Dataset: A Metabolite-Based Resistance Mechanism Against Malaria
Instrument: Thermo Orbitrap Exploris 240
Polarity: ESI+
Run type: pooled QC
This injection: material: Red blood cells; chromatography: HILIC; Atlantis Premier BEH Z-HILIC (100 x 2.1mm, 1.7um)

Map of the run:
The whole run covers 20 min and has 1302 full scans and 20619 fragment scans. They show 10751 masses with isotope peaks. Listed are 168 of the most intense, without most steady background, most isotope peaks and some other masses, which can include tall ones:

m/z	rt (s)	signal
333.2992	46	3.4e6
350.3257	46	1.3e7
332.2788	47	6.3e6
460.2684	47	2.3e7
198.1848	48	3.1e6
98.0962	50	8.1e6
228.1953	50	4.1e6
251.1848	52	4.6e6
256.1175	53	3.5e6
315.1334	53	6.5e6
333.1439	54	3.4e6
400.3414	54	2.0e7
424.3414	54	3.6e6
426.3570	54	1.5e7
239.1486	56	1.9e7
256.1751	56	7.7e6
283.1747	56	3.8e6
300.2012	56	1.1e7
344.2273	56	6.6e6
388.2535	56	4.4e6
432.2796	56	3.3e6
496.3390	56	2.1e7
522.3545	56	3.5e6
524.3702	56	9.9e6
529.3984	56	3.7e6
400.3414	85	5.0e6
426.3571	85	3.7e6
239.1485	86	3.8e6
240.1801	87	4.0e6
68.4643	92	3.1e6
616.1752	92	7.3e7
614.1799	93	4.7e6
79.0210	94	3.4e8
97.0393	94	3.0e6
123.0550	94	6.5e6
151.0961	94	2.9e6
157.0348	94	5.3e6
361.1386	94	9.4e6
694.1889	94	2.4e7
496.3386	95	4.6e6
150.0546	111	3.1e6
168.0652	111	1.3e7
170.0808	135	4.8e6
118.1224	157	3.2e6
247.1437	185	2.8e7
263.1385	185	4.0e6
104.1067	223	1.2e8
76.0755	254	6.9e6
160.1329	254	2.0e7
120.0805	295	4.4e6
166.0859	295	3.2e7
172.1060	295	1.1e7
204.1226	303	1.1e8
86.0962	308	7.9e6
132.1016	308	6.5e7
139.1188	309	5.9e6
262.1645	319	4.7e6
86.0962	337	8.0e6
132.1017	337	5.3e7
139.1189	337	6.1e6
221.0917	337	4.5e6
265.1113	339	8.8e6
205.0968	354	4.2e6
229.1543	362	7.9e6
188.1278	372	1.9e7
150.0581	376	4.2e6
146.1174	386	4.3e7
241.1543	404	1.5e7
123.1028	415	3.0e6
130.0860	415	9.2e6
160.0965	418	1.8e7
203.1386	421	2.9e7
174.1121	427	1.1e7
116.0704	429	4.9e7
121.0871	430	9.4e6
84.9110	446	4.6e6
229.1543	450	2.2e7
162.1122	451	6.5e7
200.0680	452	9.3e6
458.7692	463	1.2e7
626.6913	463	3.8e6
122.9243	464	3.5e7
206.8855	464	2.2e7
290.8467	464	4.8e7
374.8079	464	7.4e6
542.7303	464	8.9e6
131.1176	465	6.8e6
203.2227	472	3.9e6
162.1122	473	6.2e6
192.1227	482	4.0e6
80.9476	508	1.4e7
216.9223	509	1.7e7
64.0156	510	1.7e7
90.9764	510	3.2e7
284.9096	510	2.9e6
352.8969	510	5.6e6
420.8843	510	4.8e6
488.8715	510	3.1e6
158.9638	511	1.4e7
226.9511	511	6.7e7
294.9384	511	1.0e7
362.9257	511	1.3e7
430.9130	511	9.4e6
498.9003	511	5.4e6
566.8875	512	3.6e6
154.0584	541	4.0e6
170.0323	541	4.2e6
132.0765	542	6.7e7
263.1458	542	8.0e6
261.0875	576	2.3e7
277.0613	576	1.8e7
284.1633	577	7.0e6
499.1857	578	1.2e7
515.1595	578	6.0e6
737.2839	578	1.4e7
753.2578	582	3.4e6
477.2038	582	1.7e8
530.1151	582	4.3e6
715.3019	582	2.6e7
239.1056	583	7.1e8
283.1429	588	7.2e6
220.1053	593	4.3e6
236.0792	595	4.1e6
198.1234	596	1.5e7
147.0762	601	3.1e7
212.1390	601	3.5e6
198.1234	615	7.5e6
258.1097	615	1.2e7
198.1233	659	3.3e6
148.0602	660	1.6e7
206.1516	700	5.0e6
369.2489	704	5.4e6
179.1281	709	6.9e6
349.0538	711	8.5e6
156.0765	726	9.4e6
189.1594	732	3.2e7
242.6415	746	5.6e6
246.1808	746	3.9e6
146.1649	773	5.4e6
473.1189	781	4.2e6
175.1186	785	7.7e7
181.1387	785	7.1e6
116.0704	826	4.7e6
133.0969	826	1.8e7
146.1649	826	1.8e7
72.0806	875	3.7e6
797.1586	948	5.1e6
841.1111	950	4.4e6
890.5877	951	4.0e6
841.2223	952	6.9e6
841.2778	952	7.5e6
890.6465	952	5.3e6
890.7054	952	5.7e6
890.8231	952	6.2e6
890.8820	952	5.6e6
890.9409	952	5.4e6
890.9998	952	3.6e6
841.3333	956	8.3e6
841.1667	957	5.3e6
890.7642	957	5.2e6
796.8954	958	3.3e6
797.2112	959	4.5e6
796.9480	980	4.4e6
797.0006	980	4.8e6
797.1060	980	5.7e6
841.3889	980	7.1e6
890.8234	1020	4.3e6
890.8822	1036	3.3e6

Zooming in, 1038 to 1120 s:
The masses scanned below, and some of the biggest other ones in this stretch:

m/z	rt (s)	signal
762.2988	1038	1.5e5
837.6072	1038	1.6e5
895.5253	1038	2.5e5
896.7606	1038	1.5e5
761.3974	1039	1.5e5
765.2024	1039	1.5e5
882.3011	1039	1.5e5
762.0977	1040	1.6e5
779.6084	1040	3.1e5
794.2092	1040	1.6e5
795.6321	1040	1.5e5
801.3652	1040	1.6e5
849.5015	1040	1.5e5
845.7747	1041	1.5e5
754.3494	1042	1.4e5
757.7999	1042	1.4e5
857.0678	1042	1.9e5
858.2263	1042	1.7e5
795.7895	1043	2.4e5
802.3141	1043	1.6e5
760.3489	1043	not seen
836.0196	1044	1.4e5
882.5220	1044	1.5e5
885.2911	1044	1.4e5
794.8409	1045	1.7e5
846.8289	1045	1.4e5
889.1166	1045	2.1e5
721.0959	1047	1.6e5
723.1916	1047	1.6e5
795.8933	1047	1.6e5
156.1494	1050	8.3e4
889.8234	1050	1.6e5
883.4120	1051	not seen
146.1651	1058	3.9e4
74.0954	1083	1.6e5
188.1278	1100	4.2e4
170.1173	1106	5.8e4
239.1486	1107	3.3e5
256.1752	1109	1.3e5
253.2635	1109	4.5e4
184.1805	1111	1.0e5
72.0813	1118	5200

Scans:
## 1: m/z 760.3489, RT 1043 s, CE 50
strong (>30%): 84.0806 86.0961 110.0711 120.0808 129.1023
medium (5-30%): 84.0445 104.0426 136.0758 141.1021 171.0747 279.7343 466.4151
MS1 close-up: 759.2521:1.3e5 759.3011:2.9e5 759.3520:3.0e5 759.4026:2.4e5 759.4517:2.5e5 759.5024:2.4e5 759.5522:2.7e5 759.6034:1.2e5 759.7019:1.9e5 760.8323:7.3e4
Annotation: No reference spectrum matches. No confident formula. Fragments with one fitting formula: 141.1021 C7H13N2O+, 136.0758 C8H10NO+, 129.1023 C6H13N2O+, 120.0808 C8H10N+, 110.0711 C5H8N3+, 86.0961 C5H12N+, 84.0806 C5H10N+, 84.0445 C4H6NO+. Possible markers: 120.0808 (phenylalanine immonium), 110.0711 (histidine immonium), 86.0961 (leucine or isoleucine immonium).

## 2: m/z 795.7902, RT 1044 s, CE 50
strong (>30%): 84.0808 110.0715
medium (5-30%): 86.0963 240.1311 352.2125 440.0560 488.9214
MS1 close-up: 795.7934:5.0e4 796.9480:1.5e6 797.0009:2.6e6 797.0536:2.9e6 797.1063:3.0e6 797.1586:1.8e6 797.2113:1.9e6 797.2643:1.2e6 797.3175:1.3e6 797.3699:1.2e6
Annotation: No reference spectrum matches. No confident formula. Fragments with one fitting formula: 110.0715 C5H8N3+, 86.0963 C5H12N+, 84.0808 C5H10N+. Possible markers: 110.0715 (histidine immonium), 86.0963 (leucine or isoleucine immonium), 84.0808 (lysine or pipecolate immonium). The spectrum may be mixed.

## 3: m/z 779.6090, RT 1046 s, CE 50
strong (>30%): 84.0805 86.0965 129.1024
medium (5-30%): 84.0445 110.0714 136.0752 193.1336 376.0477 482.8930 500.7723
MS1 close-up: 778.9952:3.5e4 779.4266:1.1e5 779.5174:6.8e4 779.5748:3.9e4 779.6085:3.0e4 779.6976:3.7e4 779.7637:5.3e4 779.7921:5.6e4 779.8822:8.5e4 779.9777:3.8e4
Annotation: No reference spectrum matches. No confident formula. Fragments with one fitting formula: 136.0752 C8H10NO+, 129.1024 C6H13N2O+, 110.0714 C5H8N3+, 86.0965 C5H12N+, 84.0805 C5H10N+, 84.0445 C4H6NO+. Possible markers: 136.0752 (tyrosine immonium), 110.0714 (histidine immonium), 86.0965 (leucine or isoleucine immonium). The spectrum may be mixed.

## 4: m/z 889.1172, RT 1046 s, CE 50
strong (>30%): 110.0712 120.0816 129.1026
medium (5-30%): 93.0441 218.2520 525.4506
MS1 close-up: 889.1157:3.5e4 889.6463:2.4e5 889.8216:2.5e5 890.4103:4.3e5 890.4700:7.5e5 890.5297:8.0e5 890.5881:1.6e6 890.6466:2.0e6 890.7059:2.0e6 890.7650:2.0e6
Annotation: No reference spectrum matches. No confident formula. Fragments with one fitting formula: 129.1026 C6H13N2O+, 110.0712 C5H8N3+. Possible markers: 110.0712 (histidine immonium). The spectrum may be mixed.

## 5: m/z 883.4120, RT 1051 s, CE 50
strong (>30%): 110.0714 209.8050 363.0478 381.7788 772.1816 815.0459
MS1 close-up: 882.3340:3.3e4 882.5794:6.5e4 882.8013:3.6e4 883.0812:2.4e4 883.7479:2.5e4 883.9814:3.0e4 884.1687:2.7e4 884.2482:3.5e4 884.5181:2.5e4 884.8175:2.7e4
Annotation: Ion formula probably C49H55N8O8+. Some main peaks are unassigned, so the spectrum may be mixed.

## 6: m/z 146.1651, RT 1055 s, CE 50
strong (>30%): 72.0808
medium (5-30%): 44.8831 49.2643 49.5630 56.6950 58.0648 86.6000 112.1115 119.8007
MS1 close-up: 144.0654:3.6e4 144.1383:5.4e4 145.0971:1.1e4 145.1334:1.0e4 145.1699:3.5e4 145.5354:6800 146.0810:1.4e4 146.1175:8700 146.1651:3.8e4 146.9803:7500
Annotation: [M+H]+ of C7H19N3; probably spermidine, NCCCCNCCCN or a near isomer. Estimated probability 0.84.
Candidates for C7H19N3 [M+H]+, with the chance of each:
  spermidine, NCCCCNCCCN: 45%
  something else: 55%
Annotated peaks:
  58.0648 C3H8N+ (C4H12N2 lost)
  72.0808 C4H10N+ (C3H10N2 lost)

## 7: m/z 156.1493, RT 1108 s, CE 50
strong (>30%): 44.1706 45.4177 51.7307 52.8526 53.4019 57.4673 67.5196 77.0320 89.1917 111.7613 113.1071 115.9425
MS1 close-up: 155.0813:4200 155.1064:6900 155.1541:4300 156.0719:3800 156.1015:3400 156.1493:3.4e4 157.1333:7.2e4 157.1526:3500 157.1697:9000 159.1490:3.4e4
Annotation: Likely formula C8H17N3 ([M+H]+, ion C8H18N3+). Some main peaks are unassigned, so the spectrum may be mixed.

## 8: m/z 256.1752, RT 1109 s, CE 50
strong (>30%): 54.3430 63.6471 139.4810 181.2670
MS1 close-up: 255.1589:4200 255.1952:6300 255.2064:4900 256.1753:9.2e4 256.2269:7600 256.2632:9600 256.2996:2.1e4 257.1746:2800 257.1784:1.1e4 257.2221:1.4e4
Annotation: The ion is C10H26NO6+. Another ion of the same compound would help confirm this. Some main peaks are unassigned, so the spectrum may be mixed.

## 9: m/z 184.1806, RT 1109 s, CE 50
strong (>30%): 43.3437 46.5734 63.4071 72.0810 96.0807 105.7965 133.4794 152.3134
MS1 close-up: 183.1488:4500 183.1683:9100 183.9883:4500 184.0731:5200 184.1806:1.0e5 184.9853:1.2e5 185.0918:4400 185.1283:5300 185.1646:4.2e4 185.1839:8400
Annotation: The ion is C10H22N3+. Some main peaks are unassigned, so the spectrum may be mixed.

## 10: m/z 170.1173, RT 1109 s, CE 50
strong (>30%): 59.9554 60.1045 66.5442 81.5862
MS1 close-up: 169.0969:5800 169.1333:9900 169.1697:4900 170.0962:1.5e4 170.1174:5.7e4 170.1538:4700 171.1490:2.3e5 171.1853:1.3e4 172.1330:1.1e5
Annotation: The ion is C9H16NO2+. This scan alone may not settle the call. Some main peaks are unassigned, so the spectrum may be mixed.

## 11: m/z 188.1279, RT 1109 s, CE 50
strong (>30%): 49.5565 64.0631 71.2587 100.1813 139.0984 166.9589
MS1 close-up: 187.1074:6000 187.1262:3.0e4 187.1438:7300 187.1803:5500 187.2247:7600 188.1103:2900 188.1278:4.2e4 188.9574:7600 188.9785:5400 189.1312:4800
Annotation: Ion formula probably C9H18NO3+. Some main peaks are unassigned, so the spectrum may be mixed.

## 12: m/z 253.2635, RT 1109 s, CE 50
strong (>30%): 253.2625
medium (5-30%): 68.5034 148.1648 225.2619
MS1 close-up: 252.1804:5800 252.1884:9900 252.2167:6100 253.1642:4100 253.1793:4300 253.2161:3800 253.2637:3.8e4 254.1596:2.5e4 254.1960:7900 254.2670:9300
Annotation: Ion formula probably C16H33N2+. This scan alone may not settle the call.

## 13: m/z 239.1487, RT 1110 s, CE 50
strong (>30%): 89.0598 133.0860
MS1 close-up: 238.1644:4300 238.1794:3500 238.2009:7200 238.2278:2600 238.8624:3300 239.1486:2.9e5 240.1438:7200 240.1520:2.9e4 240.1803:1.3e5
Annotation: The ion is C10H23O6+. This scan alone may not settle the call. Estimated probability 0.96.
Candidates for C10H22O6 [M+H]+, with the chance of each:
  pentaethylene glycol, OCCOCCOCCOCCOCCO: 41%
  something else: 59%
Annotated peaks:
  89.0598 C4H9O2+
  133.0860 C6H13O3+

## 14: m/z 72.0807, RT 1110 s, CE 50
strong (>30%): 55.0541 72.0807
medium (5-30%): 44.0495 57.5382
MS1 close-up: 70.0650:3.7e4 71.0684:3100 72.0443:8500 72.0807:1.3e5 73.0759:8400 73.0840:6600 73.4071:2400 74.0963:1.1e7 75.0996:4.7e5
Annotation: Likely formula C4H9N ([M+H]+, ion C4H10N+). Estimated probability 0.88.
Candidates, with the chance of each:
  Pyrrolidine, C1CCNC1 as [M+H]+: 22%
  1-aminobutan-2-ol, CCC(O)CN as [M+H-H2O]+: 3%
  something else: 75%
Annotated peaks:
  44.0495 C2H6N+ (C2H4 lost)
  55.0541 C4H7+ (NH3 lost)
  72.0807 precursor

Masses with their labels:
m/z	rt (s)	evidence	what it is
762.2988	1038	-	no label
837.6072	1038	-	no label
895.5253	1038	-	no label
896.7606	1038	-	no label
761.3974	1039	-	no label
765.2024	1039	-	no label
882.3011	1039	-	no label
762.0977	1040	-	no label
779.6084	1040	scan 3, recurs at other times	no label (perhaps background, or a peak's tail)
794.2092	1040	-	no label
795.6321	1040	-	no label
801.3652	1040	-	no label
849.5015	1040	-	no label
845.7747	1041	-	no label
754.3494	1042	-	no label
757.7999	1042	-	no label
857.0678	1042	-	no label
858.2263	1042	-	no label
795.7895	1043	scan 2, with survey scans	probably an isotope peak of 794.7889
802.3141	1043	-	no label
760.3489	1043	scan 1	no label
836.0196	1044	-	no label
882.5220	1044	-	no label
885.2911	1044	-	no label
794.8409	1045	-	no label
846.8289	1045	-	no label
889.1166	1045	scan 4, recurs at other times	no label (perhaps background, or a peak's tail)
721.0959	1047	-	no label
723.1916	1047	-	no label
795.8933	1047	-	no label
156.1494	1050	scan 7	probably C8H17N3 [M+H]+ (the spectrum may be mixed)
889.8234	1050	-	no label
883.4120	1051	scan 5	tentatively C49H55N8O8+ (the spectrum may be mixed) (not in the survey scan, so doubtful)
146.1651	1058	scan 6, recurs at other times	likely spermidine or an isomer, C7H19N3 [M+H]+ (perhaps background, or a peak's tail)
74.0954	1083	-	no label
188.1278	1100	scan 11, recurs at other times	tentatively C9H18NO3+ (the spectrum may be mixed) (perhaps background, or a peak's tail)
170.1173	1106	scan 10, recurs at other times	probably C9H16NO2+ (the spectrum may be mixed) (perhaps background, or a peak's tail)
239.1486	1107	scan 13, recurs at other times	probably C10H23O6+ (perhaps background, or a peak's tail)
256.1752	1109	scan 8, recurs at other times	probably C10H26NO6+ (the spectrum may be mixed) (perhaps background, or a peak's tail)
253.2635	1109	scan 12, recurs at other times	tentatively C16H33N2+ (perhaps background, or a peak's tail)
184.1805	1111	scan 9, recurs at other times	probably C10H22N3+ (the spectrum may be mixed) (perhaps background, or a peak's tail)
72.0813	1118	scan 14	probably C4H9N [M+H]+